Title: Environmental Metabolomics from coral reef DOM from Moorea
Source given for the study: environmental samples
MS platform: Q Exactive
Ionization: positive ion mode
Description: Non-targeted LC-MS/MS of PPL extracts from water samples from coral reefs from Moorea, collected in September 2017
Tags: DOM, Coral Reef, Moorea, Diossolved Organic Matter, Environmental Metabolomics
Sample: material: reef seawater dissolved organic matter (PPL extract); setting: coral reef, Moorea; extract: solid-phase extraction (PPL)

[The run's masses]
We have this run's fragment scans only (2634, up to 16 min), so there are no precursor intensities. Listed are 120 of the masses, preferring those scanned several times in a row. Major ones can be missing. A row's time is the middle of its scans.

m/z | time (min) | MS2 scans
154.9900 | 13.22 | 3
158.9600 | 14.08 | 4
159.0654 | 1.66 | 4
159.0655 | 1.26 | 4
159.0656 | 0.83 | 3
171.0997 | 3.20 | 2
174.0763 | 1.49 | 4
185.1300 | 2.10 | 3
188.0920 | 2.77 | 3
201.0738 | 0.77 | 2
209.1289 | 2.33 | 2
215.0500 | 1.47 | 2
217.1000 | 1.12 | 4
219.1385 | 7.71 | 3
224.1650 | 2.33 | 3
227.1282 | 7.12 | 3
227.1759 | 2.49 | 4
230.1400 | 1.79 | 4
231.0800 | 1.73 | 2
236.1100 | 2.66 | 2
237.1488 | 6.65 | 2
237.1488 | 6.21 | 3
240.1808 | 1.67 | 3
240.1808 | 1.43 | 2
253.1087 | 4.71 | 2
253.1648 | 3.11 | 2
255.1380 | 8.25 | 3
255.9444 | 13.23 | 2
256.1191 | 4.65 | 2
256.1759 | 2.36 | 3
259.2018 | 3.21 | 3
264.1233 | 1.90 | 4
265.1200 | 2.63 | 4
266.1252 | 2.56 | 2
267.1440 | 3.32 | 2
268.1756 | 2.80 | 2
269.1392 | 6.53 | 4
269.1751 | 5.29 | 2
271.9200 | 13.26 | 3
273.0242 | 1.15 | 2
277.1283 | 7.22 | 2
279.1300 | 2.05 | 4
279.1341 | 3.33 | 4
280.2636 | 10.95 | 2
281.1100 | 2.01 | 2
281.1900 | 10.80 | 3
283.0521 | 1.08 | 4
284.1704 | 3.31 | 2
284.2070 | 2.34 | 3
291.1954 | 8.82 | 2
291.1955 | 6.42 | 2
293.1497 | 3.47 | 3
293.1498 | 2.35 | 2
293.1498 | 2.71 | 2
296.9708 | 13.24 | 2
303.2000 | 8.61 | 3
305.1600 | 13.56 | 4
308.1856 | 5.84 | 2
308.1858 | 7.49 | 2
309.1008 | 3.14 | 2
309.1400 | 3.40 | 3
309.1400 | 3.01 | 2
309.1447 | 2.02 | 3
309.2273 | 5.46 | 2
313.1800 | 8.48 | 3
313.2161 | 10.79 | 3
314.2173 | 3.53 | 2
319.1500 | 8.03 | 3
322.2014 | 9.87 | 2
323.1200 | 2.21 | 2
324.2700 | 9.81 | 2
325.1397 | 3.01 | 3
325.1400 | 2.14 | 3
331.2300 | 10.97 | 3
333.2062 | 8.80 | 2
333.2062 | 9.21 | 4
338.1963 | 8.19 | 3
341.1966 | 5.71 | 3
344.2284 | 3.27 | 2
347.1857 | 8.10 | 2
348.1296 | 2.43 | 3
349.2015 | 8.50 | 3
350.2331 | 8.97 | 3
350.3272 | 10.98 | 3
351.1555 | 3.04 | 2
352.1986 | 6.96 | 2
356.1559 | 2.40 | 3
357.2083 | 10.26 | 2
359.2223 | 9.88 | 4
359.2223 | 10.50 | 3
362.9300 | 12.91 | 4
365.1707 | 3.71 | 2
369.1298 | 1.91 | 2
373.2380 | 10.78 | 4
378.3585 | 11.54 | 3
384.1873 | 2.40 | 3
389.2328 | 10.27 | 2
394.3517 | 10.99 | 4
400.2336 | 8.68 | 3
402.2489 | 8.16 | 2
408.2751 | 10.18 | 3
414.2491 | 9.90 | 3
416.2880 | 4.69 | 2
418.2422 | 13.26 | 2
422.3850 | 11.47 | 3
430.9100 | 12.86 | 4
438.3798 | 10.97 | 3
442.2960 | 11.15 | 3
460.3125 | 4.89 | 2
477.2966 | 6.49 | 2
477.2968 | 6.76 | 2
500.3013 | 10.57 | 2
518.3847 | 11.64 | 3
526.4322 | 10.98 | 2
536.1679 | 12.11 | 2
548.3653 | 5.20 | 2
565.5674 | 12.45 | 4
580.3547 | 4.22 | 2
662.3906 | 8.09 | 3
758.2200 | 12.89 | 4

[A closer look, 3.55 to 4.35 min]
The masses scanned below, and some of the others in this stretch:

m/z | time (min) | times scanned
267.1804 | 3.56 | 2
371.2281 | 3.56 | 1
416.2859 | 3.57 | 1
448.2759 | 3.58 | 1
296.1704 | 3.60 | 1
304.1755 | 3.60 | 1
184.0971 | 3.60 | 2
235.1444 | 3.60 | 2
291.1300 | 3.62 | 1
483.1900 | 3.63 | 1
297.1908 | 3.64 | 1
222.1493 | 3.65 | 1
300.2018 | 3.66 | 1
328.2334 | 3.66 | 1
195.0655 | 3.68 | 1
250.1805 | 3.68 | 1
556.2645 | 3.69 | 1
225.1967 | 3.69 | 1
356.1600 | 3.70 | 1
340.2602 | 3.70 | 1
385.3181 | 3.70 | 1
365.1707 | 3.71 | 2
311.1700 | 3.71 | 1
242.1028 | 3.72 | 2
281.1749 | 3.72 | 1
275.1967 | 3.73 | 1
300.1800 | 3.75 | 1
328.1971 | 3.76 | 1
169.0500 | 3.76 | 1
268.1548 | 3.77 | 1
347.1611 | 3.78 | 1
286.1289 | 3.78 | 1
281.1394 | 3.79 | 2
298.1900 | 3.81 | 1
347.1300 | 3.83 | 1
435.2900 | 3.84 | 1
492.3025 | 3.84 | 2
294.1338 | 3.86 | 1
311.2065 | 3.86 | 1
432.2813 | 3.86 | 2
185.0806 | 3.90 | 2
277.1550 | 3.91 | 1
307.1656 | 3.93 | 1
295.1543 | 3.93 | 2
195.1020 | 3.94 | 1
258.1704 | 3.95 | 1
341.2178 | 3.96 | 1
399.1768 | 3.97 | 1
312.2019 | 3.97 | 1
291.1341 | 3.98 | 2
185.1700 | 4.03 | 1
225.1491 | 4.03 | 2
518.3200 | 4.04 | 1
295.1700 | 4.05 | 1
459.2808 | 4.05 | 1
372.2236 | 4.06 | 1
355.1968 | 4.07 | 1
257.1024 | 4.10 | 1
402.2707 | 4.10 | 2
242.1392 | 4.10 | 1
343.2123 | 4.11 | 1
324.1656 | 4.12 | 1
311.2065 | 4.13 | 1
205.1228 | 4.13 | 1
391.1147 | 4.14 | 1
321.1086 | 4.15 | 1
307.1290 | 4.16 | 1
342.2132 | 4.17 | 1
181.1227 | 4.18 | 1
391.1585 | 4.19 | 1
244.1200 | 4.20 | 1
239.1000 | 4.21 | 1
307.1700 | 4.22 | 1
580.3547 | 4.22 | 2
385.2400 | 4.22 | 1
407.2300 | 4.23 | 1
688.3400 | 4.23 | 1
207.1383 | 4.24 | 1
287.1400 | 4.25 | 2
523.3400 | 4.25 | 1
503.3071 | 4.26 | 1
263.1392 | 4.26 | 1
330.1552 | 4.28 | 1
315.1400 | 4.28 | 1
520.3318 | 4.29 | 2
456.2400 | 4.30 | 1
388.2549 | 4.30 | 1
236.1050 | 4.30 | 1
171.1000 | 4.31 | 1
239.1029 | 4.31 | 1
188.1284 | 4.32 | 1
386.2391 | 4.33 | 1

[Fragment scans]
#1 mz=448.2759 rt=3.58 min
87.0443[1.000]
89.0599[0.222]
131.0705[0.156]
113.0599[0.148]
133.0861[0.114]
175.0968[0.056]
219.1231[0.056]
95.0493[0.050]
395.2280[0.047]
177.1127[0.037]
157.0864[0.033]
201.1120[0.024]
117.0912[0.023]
Tentative composition C18H42NO11+. Confidence 0.66.
Fragment ions: 87.0443: C4H7O2+; 89.0599: C4H9O2+; 95.0493: C6H7O+; 113.0599: C6H9O2+; 131.0705: C6H11O3+; 133.0861: C6H13O3+; 175.0968: C8H15O4+; 219.1231: C10H19O5+; 395.2280: C18H35O9+ (loss of 2 H2O + NH3)

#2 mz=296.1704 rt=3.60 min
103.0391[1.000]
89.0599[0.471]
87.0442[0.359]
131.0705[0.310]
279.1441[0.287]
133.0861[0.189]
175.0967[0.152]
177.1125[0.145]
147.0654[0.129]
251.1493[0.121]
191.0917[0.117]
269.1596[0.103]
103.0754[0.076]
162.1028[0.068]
Tentatively 1,4,7,10,13,16-hexaoxacyclooctadecan-2-one, O=C1COCCOCCOCCOCCOCCO1 (C12H22O7, [M+NH4]+). Confidence 0.66.
Fragment ions: 87.0442: C4H7O2+; 89.0599: C4H9O2+; 103.0391: C4H7O3+ (loss of C8H19NO4); 103.0754: C5H11O2+ (loss of C7H15NO5); 131.0705: C6H11O3+ (loss of C6H15NO4); 133.0861: C6H13O3+ (loss of C6H13NO4); 147.0654: C6H11O4+ (loss of C6H15NO3); 175.0967: C8H15O4+ (loss of C4H11NO3); 177.1125: C8H17O4+ (loss of C4H9NO3); 191.0917: C8H15O5+ (loss of C4H11NO2); 251.1493: C11H23O6+ (loss of CH3NO); 269.1596: C11H25O7+ (loss of HCN); 279.1441: C12H23O7+ (loss of NH3)
Ranked candidates for C12H22O7 [M+NH4]+: 1,4,7,10,13,16-hexaoxacyclooctadecan-2-one, O=C1COCCOCCOCCOCCOCCO1, p=0.66; not listed, p=0.34

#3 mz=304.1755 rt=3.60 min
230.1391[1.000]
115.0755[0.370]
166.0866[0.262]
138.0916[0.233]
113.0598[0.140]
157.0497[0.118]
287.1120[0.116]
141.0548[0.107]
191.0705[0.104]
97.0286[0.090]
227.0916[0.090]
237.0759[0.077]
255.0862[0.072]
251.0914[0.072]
Ranked ion formulas (unconfirmed): C14H26NO6+ 0.58. If C14H26NO6+: peaks explained: 230.1391 C11H20NO4+, 227.0916 C11H15O5+, 191.0705 C11H11O3+, 166.0866 C9H12NO2+, 157.0497 C7H9O4+, 141.0548 C7H9O3+, 138.0916 C8H12NO+, 115.0755 C6H11O2+, 113.0598 C6H9O2+, 97.0286 C5H5O2+.

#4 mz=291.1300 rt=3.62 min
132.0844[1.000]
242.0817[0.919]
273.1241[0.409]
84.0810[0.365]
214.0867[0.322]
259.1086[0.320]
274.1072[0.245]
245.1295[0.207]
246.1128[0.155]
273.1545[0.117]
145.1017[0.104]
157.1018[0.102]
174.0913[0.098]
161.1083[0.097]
Low-mass fragments fit 84.0810 C5H10N+.

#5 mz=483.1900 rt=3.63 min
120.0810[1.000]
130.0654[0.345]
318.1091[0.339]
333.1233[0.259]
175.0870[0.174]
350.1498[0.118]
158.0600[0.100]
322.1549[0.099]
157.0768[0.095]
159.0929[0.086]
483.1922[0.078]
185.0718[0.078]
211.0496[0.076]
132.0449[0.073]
Low-mass fragments fit 157.0768 C10H9N2+, 130.0654 C9H8N+, 120.0810 C8H10N+.

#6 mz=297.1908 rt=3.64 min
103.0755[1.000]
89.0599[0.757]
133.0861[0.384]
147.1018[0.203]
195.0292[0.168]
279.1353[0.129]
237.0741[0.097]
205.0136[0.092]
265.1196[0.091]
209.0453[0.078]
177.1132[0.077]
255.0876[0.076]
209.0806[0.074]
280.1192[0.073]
Ranked ion formulas (unconfirmed): C13H29O7+ 0.35. Low-mass fragments fit 147.1018 C7H15O3+, 133.0861 C6H13O3+, 103.0755 C5H11O2+, 89.0599 C4H9O2+.

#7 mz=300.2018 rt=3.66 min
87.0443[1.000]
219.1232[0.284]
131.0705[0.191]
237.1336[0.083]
Tentatively Hexaethylene glycol, OCCOCCOCCOCCOCCOCCO (C12H26O7, [M+NH4]+). Confidence 0.61.
Fragment ions: 87.0443: C4H7O2+; 131.0705: C6H11O3+; 219.1232: C10H19O5+; 237.1336: C10H21O6+
Ranked candidates for C12H26O7 [M+NH4]+: Hexaethylene glycol, OCCOCCOCCOCCOCCOCCO, p=0.61; not listed, p=0.39

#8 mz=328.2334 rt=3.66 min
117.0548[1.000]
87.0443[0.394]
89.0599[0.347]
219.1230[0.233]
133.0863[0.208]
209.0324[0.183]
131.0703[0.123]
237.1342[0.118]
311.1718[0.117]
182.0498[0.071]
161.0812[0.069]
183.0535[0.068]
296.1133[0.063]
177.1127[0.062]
Ion C14H34NO7+, likely [M+NH4]+ of C14H30O7; structure open. Confidence 0.78.
Fragment ions: 87.0443: C4H7O2+; 89.0599: C4H9O2+; 117.0548: C5H9O3+; 131.0703: C6H11O3+; 133.0863: C6H13O3+; 161.0812: C7H13O4+; 177.1127: C8H17O4+
Ranked candidates for C14H30O7 [M+NH4]+: 2-[2-[2-[2-(2,2-diethoxyethoxy)ethoxy]ethoxy]ethoxy]ethanol, CCOC(COCCOCCOCCOCCO)OCC, p=0.12; not listed, p=0.88

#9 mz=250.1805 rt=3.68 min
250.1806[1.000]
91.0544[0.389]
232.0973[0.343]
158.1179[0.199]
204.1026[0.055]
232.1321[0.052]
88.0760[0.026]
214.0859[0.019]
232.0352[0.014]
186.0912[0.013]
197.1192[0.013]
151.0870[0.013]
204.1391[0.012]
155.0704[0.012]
Composition C15H24NO2+; not identified further. A better scan would help confirm this. Confidence 0.97.
Fragment ions: 88.0760: C4H10NO+ (loss of C11H14O); 91.0544: C7H7+ (loss of C8H17NO2); 158.1179: C8H16NO2+ (loss of C7H8); 250.1806: C15H24NO2+ precursor
Ranked candidates for C15H23NO2 [M+H]+: 8-(benzylamino)octanoic acid, O=C(O)CCCCCCCNCc1ccccc1, p=0.24; 6-(1-phenylpropan-2-ylamino)hexanoic acid, CC(Cc1ccccc1)NCCCCCC(=O)O, p=0.09; not listed, p=0.67

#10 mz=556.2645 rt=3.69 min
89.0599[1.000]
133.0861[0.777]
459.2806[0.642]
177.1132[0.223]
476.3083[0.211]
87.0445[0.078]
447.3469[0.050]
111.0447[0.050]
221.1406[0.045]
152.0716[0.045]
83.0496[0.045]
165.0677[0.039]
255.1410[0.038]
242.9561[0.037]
Tentatively O=S(=O)(O)OCCOCCOCCOCCOCCOCCOCCOCCOCCOCCO (C20H42O14S, [M+NH4]+). Confidence 0.64. Likely class: Organic sulfuric acids and derivatives.
Fragment ions: 83.0496: C5H7O+; 87.0445: C4H7O2+; 89.0599: C4H9O2+; 111.0447: C6H7O2+; 133.0861: C6H13O3+; 152.0716: C8H10NO2+; 177.1132: C8H17O4+; 459.2806: C20H43O11+ (loss of H3NO3S)
Ranked candidates for C20H42O14S [M+NH4]+: O=S(=O)(O)OCCOCCOCCOCCOCCOCCOCCOCCOCCOCCO, p=0.64; not listed, p=0.36

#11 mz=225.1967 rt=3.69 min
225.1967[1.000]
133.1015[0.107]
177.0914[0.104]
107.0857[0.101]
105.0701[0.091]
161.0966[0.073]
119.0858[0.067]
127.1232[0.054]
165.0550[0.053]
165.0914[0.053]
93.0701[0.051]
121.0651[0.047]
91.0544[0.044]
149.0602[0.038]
Tentative composition C13H25N2O+. This spectrum alone may not be enough to confirm it. Confidence 0.65.
Fragment ions: 91.0544: C7H7+; 93.0701: C7H9+ (loss of C6H16N2O); 105.0701: C8H9+; 107.0857: C8H11+ (loss of C5H14N2O); 119.0858: C9H11+; 121.0651: C8H9O+; 127.1232: C7H15N2+ (loss of C6H10O); 133.1015: C10H13+; 225.1967: C13H25N2O+ precursor
Ranked candidates for C13H24N2O [M+H]+: Dicyclohexylurea, O=C(NC1CCCCC1)NC1CCCCC1, p=0.25; not listed, p=0.75

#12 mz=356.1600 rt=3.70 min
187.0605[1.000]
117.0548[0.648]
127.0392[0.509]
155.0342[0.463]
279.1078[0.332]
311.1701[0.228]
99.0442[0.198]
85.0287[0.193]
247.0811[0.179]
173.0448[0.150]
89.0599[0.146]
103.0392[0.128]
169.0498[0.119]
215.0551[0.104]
Low-mass fragments fit 169.0498 C8H9O4+, 155.0342 C7H7O4+, 127.0392 C6H7O3+, 117.0548 C5H9O3+, 103.0392 C4H7O3+, 99.0442 C5H7O2+, 89.0599 C4H9O2+, 85.0287 C4H5O2+.

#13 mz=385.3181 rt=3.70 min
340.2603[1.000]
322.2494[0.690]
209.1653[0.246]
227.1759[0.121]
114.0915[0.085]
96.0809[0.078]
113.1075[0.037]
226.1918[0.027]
Ranked ion formulas (unconfirmed): C20H41N4O3+ 0.77. The first would be C20H40N4O3 as [M+H]+. If C20H41N4O3+: assigned ions: 340.2603 C18H34N3O3+, 322.2494 C18H32N3O2+, 227.1759 C12H23N2O2+, 209.1653 C12H21N2O+, 114.0915 C6H12NO+, 96.0809 C6H10N+. Losses from the precursor: C2H7N to 340.2603.

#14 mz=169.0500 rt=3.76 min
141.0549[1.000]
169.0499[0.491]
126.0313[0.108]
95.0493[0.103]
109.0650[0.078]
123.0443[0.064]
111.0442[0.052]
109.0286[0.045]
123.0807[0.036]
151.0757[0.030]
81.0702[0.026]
Likely 2,6-Dimethoxyquinone, COC1=CC(=O)C=C(OC)C1=O (C8H8O4, [M+H]+). Confidence 0.71.
Fragment ions: 95.0493: C6H7O+ (loss of C2H2O3); 109.0286: C6H5O2+ (loss of C2H4O2); 111.0442: C6H7O2+ (loss of C2H2O2); 123.0443: C7H7O2+ (loss of CH2O2); 126.0313: C6H6O3+•; 141.0549: C7H9O3+ (loss of CO); 169.0499: C8H9O4+ precursor
Ranked candidates for C8H8O4 [M+H]+: 2,6-Dimethoxyquinone, COC1=CC(=O)C=C(OC)C1=O, p=0.71; 2,5-Dimethoxy-1,4-benzoquinone, COC1=CC(=O)C(OC)=CC1=O, p=0.08; 3,5-dimethoxycyclohexa-3,5-diene-1,2-dione, COC1=CC(=O)C(=O)C(OC)=C1, p=0.03; 4,5-dimethoxycyclohexa-3,5-diene-1,2-dione, COC1=CC(=O)C(=O)C=C1OC, p=0.03; not listed, p=0.15

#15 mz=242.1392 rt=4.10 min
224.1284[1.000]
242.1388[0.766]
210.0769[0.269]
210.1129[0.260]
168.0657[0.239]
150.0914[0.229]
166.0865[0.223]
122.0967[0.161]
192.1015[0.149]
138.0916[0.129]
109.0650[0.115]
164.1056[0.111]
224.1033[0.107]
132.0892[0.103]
Ion C12H20NO4+, likely [M+H]+ of C12H19NO4; structure open. Confidence 0.88.
Fragment ions: 109.0650: C7H9O+ (loss of C5H11NO3); 122.0967: C8H12N+ (loss of C4H8O4); 138.0916: C8H12NO+ (loss of C4H8O3); 150.0914: C9H12NO+ (loss of C3H8O3); 166.0865: C9H12NO2+ (loss of C3H8O2); 168.0657: C8H10NO3+ (loss of C4H10O); 192.1015: C11H14NO2+; 210.1129: C11H16NO3+ (loss of CH4O); 224.1284: C12H18NO3+ (loss of H2O); 242.1388: C12H20NO4+ precursor

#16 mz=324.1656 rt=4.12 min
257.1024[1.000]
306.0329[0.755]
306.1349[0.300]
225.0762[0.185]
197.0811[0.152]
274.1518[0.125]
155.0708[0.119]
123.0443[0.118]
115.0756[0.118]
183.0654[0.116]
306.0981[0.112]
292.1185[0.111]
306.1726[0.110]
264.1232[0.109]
Composition C13H26NO8+; not identified further. A better scan would help confirm this.

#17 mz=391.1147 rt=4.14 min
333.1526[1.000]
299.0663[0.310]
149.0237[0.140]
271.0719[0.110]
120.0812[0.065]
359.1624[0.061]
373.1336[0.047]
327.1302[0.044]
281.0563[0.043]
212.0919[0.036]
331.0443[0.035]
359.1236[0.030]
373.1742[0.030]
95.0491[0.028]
Composition C18H19N2O8+; not identified further. A better scan would help confirm this.

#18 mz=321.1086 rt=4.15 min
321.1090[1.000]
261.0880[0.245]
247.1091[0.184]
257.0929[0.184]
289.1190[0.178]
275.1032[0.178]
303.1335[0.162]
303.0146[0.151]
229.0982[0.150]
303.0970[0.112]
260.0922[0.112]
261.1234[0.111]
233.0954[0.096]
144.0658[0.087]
Tentative composition C15H17N2O6+. Confidence 0.88.
Fragment ions: 144.0658: C6H10NO3+ (loss of C9H7NO3); 229.0982: C13H13N2O2+ (loss of C2H4O4); 247.1091: C13H15N2O3+ (loss of C2H2O3); 257.0929: C14H13N2O3+ (loss of CH2O2 + H2O); 260.0922: C14H14NO4+ (loss of CH3NO2); 261.0880: C13H13N2O4+ (loss of C2H4O2); 275.1032: C14H15N2O4+ (loss of CH2O2); 303.0970: C15H15N2O5+ (loss of H2O); 321.1090: C15H17N2O6+ precursor

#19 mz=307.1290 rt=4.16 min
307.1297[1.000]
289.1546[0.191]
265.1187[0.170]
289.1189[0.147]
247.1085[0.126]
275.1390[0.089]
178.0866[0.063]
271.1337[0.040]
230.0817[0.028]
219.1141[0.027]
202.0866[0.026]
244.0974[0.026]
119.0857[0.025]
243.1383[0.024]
Ion C15H19N2O5+, likely [M+H]+ of C15H18N2O5; structure open. Confidence 0.78.
Fragment ions: 119.0857: C9H11+ (loss of C6H8N2O5); 178.0866: C10H12NO2+ (loss of C5H7NO3); 202.0866: C12H12NO2+ (loss of C3H7NO3); 219.1141: C12H15N2O2+ (loss of C3H4O3); 230.0817: C13H12NO3+ (loss of C2H7NO2); 244.0974: C14H14NO3+ (loss of CH5NO2); 247.1085: C13H15N2O3+ (loss of C2H4O2); 265.1187: C13H17N2O4+ (loss of C2H2O); 289.1189: C15H17N2O4+ (loss of H2O); 307.1297: C15H19N2O5+ precursor

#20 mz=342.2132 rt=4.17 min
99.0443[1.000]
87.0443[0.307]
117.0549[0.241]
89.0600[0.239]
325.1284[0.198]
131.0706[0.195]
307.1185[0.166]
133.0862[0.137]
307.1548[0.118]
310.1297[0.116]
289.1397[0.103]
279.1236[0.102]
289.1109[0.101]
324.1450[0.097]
Ion C14H32NO8+, likely [M+NH4]+ of C14H28O8; structure open. A better scan would help confirm this. Confidence 0.85.
Fragment ions: 87.0443: C4H7O2+; 89.0600: C4H9O2+; 99.0443: C5H7O2+; 117.0549: C5H9O3+; 131.0706: C6H11O3+; 133.0862: C6H13O3+

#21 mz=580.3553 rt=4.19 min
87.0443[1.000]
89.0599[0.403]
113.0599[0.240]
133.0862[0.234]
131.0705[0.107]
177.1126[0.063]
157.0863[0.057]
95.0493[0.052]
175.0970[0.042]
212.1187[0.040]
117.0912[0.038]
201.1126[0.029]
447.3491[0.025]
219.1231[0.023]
Tentative composition C24H54NO14+. Confidence 0.66. Likely class: Organooxygen compounds.
Fragment ions: 87.0443: C4H7O2+; 89.0599: C4H9O2+; 95.0493: C6H7O+; 113.0599: C6H9O2+; 131.0705: C6H11O3+; 133.0862: C6H13O3+; 157.0863: C8H13O3+; 175.0970: C8H15O4+; 177.1126: C8H17O4+
Ranked candidates for C24H50O14 [M+NH4]+: OCCOCCOCCOCCOCCOCCOCCOCCOCCOCCOCCOCCOO, p=0.20; OCCOCCOCCOCCOCCOCCOOCCOCCOCCOCCOCCOCCO, p=0.04; not listed, p=0.76

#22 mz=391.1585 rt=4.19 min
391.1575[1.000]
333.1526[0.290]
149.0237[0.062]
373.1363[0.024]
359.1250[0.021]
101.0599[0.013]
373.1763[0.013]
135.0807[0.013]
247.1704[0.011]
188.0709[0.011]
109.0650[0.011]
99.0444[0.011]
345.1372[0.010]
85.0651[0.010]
Ion C15H28NaO10+, likely [M+Na]+ of C15H28O10; structure open. Another ion of the same compound would help confirm this. Confidence 0.78.
Fragment ions: 101.0599: C5H9O2+; 135.0807: C9H11O+; 149.0237: C8H5O3+; 333.1526: C13H26NaO8+ (loss of C2H2O2); 391.1575: C15H28NaO10+ precursor

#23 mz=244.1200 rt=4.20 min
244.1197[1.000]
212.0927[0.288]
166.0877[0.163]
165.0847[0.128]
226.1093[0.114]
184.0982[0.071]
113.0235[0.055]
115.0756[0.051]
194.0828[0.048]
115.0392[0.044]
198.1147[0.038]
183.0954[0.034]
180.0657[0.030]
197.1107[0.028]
Losses from the precursor: H2O to 226.1093, CH4O to 212.0927, CH2O2 to 198.1147, C2H4O2 to 184.0982. Low-mass fragments fit 115.0756 C6H11O2+, 115.0392 C5H7O3+, 113.0235 C5H5O3+.

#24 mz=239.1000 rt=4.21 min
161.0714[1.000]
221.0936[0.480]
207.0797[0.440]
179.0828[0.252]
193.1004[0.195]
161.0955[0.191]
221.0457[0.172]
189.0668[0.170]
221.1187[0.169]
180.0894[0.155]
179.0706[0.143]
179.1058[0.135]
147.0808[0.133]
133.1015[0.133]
Ion C11H15N2O4+, likely [M+H]+ of C11H14N2O4; structure open. Confidence 0.82.
Fragment ions: 133.1015: C10H13+ (loss of CH2N2O4); 147.0808: C10H11O+ (loss of CH4N2O3); 161.0714: C9H9N2O+ (loss of C2H6O3); 179.0706: C10H11O3+ (loss of CH4N2O); 180.0894: C9H12N2O2+•; 189.0668: C10H9N2O2+

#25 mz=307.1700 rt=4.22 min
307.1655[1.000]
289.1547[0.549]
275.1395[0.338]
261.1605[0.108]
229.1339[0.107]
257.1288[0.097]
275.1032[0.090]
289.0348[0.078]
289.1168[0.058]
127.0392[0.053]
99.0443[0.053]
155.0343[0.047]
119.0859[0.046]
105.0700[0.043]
Low-mass fragments fit 119.0859 C9H11+, 105.0700 C8H9+, 99.0443 C5H7O2+.

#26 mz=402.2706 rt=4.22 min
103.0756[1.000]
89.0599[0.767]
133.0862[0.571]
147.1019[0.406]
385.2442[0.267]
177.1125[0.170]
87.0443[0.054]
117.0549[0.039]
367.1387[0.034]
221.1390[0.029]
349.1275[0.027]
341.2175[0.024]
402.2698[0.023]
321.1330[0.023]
Likely COCCOCCOCCOCCOCCOCCOCCOCCO (C17H36O9, [M+NH4]+). Confidence 0.77.
Fragment ions: 87.0443: C4H7O2+; 89.0599: C4H9O2+; 103.0756: C5H11O2+ from *CCOCCOC; 133.0862: C6H13O3+; 147.1019: C7H15O3+ from *CCOCCOCCOC; 177.1125: C8H17O4+; 385.2442: C17H37O9+ (loss of NH3); 402.2698: C17H40NO9+ precursor
Ranked candidates for C17H36O9 [M+NH4]+: COCCOCCOCCOCCOCCOCCOCCOCCO, p=0.77; not listed, p=0.23

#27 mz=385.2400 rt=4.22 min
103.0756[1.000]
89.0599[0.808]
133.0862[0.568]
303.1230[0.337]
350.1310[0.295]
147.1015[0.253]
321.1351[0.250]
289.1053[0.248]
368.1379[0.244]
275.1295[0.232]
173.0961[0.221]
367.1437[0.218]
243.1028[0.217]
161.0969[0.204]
Low-mass fragments fit 147.1015 C7H15O3+, 133.0862 C6H13O3+, 103.0756 C5H11O2+, 89.0599 C4H9O2+.

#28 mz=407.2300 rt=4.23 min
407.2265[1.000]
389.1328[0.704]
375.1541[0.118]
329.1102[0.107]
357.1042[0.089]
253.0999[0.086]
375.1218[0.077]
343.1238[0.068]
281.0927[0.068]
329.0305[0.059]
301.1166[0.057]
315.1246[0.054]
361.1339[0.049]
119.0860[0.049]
Low-mass fragments fit 119.0860 C9H11+.

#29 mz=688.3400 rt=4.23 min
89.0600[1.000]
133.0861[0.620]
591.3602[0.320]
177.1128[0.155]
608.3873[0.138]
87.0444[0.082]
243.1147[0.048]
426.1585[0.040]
Tentative composition C26H58NO17S+. Confidence 0.61.
Fragment ions: 87.0444: C4H7O2+; 89.0600: C4H9O2+; 133.0861: C6H13O3+; 177.1128: C8H17O4+; 591.3602: C26H55O14+ (loss of H3NO3S)
Ranked candidates for C26H54O17S [M+NH4]+: O=S(=O)(O)OCCOCCOCCOCCOCCOCCOCCOCCOCCOCCOCCOCCOCCO, p=0.49; not listed, p=0.51

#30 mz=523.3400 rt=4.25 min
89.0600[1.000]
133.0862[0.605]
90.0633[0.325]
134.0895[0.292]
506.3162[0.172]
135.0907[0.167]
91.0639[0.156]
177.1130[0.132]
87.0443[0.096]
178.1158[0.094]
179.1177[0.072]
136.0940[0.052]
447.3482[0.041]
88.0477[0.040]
Low-mass fragments fit 133.0862 C6H13O3+, 89.0600 C4H9O2+, 87.0443 C4H7O2+.

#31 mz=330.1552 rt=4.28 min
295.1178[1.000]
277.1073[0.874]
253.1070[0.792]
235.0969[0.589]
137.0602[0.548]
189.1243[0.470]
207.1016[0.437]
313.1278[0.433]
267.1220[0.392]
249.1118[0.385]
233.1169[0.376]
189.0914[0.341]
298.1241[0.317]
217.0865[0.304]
Composition C15H24NO7+; not identified further. Confidence 1.00.
Fragment ions: 137.0602: C8H9O2+ (loss of C7H15NO5); 189.0914: C12H13O2+; 207.1016: C12H15O3+ (loss of C3H9NO4); 217.0865: C13H13O3+; 233.1169: C14H17O3+; 235.0969: C13H15O4+; 249.1118: C14H17O4+; 253.1070: C13H17O5+ (loss of C2H7NO2); 277.1073: C15H17O5+ (loss of 2 H2O + NH3); 295.1178: C15H19O6+ (loss of H2O + NH3); 313.1278: C15H21O7+ (loss of NH3)

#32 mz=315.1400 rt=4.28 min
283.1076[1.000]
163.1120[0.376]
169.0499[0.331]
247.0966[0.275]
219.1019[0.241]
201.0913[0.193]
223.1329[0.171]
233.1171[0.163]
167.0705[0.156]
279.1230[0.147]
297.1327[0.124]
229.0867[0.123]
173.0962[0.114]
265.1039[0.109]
Low-mass fragments fit 163.1120 C11H15O+.

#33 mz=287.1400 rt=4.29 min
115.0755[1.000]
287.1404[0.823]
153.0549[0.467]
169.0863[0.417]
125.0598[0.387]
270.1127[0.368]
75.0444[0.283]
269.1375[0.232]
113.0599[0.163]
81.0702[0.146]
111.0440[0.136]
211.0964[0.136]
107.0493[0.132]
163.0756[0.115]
Ion C16H19N2O3+, likely [M+H]+ of C16H18N2O3; structure open. A better scan would help confirm this. Confidence 0.79.
Fragment ions: 75.0444: C3H7O2+; 81.0702: C6H9+; 107.0493: C7H7O+ (loss of C9H12N2O2); 111.0440: C6H7O2+ (loss of C10H12N2O); 113.0599: C6H9O2+ (loss of C10H10N2O); 115.0755: C6H11O2+ (loss of C10H8N2O); 125.0598: C7H9O2+ (loss of C9H10N2O); 153.0549: C8H9O3+ (loss of C8H10N2); 163.0756: C10H11O2+ (loss of C6H8N2O); 169.0863: C9H13O3+ (loss of C7H6N2); 270.1127: C16H16NO3+ (loss of NH3); 287.1404: C16H19N2O3+ precursor

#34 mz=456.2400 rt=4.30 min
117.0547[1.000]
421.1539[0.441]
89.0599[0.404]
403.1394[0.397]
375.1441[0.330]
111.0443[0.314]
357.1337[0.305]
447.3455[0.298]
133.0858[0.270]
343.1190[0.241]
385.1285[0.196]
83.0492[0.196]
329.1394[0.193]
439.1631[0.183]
Low-mass fragments fit 133.0858 C6H13O3+, 117.0547 C5H9O3+, 111.0443 C6H7O2+, 89.0599 C4H9O2+, 83.0492 C5H7O+.

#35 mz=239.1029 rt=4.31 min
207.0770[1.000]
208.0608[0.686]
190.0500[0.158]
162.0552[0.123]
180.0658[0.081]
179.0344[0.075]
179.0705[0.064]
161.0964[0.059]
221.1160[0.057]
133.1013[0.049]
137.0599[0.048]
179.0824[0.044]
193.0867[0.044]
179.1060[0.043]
Composition C11H15N2O4+; not identified further. Confidence 1.00.
Fragment ions: 133.1013: C10H13+ (loss of CH2N2O4); 137.0599: C8H9O2+ (loss of C3H6N2O2); 162.0552: C9H8NO2+ (loss of C2H7NO2); 179.0344: C9H7O4+ (loss of C2H8N2); 179.0705: C10H11O3+ (loss of CH4N2O); 179.0824: C9H11N2O2+ (loss of C2H4O2); 180.0658: C9H10NO3+ (loss of C2H5NO); 190.0500: C10H8NO3+; 207.0770: C10H11N2O3+ (loss of CH4O); 208.0608: C10H10NO4+ (loss of CH5N)

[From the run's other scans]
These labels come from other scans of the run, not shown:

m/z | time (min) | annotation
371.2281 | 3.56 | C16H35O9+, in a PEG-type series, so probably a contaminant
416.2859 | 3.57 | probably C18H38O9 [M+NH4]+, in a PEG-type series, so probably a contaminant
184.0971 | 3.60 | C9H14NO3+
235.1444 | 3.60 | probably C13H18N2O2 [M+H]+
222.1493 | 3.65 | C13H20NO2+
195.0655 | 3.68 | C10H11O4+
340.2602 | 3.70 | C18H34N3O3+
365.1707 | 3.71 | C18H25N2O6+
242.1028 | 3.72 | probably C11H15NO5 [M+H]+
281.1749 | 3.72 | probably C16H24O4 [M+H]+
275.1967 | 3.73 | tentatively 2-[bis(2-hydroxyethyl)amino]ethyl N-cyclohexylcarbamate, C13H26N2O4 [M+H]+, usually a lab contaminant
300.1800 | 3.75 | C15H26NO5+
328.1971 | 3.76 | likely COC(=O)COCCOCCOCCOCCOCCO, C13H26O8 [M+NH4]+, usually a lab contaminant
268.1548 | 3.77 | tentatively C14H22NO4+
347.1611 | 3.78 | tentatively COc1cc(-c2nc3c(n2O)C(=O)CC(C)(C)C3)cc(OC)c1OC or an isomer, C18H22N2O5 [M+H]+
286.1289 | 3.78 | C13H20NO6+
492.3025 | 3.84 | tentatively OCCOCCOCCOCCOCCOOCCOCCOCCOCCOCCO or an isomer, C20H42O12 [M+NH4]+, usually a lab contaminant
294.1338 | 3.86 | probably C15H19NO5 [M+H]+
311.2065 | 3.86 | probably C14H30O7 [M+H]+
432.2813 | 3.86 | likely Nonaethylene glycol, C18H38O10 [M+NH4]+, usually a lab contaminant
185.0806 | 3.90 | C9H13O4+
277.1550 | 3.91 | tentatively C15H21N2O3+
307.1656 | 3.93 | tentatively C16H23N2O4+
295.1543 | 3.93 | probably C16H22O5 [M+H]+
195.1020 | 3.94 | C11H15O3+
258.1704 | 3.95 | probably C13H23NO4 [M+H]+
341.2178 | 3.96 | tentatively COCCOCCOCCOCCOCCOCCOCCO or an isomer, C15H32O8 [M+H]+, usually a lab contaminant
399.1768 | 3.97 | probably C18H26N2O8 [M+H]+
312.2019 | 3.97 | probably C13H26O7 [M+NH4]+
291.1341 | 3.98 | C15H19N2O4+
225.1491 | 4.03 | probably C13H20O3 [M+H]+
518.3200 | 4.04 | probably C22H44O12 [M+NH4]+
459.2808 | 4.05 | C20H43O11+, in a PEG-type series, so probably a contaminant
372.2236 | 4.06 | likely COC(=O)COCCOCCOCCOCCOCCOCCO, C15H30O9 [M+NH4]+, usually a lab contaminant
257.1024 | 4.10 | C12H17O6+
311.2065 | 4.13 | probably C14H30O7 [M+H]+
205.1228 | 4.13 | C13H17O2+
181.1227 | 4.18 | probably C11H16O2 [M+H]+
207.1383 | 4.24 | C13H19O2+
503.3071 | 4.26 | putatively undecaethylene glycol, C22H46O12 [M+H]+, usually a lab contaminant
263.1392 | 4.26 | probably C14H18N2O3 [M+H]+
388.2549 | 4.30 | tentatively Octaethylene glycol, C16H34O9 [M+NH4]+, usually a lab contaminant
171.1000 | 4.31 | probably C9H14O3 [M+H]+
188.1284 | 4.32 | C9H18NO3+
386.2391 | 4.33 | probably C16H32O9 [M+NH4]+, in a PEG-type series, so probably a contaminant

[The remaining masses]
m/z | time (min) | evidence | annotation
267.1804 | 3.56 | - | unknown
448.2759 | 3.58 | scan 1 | tentatively C18H42NO11+, in a PEG-type series, so probably a contaminant
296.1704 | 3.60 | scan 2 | tentatively 1,4,7,10,13,16-hexaoxacyclooctadecan-2-one, C12H22O7 [M+NH4]+, usually a lab contaminant
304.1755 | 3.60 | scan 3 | unknown
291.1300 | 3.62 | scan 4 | unknown
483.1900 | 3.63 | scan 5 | unknown
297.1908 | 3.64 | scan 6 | unknown
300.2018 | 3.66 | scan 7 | tentatively Hexaethylene glycol, C12H26O7 [M+NH4]+, usually a lab contaminant
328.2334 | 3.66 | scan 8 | probably C14H30O7 [M+NH4]+, in a PEG-type series, so probably a contaminant
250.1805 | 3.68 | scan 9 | probably C15H24NO2+
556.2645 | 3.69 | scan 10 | tentatively O=S(=O)(O)OCCOCCOCCOCCOCCOCCOCCOCCOCCOCCO, C20H42O14S [M+NH4]+, usually a lab contaminant
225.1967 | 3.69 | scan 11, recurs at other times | tentatively C13H25N2O+ (perhaps background, or a peak's tail)
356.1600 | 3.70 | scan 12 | unknown
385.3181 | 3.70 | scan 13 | unknown
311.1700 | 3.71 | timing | probably [M+H]+ of the molecule that gives 328.1971 (likely COC(=O)COCCOCCOCCOCCOCCO), usually a lab contaminant
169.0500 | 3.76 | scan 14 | likely 2,6-Dimethoxyquinone, C8H8O4 [M+H]+
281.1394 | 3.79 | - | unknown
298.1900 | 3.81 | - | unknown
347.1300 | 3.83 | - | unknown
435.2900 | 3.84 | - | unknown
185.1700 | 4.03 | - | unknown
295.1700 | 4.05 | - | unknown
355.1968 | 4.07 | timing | probably [M+H]+ of the molecule that gives 372.2236 (likely COC(=O)COCCOCCOCCOCCOCCOCCO), usually a lab contaminant
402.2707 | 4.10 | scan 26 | likely COCCOCCOCCOCCOCCOCCOCCOCCO, C17H36O9 [M+NH4]+, usually a lab contaminant
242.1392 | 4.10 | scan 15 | probably C12H19NO4 [M+H]+
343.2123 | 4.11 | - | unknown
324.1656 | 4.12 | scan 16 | probably C13H26NO8+
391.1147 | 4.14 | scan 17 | probably C18H19N2O8+
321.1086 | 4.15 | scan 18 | tentatively C15H17N2O6+
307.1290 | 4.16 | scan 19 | probably C15H18N2O5 [M+H]+
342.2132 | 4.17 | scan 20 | probably C14H28O8 [M+NH4]+, in a PEG-type series, so probably a contaminant
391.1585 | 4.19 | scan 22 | probably C15H28O10 [M+Na]+
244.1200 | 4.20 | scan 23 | unknown
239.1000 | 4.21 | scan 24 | probably C11H14N2O4 [M+H]+
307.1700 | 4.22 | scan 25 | unknown
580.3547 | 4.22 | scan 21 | tentatively C24H54NO14+, in a PEG-type series, so probably a contaminant
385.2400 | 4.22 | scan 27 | unknown
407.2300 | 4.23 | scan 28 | unknown
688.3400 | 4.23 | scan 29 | tentatively C26H58NO17S+
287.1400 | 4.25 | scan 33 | probably C16H18N2O3 [M+H]+
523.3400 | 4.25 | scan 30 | unknown
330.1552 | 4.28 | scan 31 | C15H24NO7+
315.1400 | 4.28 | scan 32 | unknown
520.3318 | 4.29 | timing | probably [M+NH4]+ of the molecule that gives 503.3071 (putatively undecaethylene glycol), usually a lab contaminant
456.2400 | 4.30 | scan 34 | unknown
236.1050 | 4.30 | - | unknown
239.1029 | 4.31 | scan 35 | C11H15N2O4+

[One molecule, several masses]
- At 3.76 min, 2 masses probably come from one molecule, likely COC(=O)COCCOCCOCCOCCOCCO (C13H26O8), usually a lab contaminant: 328.1971 [M+NH4]+ and 311.1700 [M+H]+.
- At 4.06 min, 2 masses probably come from one molecule, likely COC(=O)COCCOCCOCCOCCOCCOCCO (C15H30O9), usually a lab contaminant: 372.2236 [M+NH4]+ and 355.1968 [M+H]+.
- At 4.26 min, 2 masses probably come from one molecule, putatively undecaethylene glycol (C22H46O12), usually a lab contaminant: 503.3071 [M+H]+ and 520.3318 [M+NH4]+.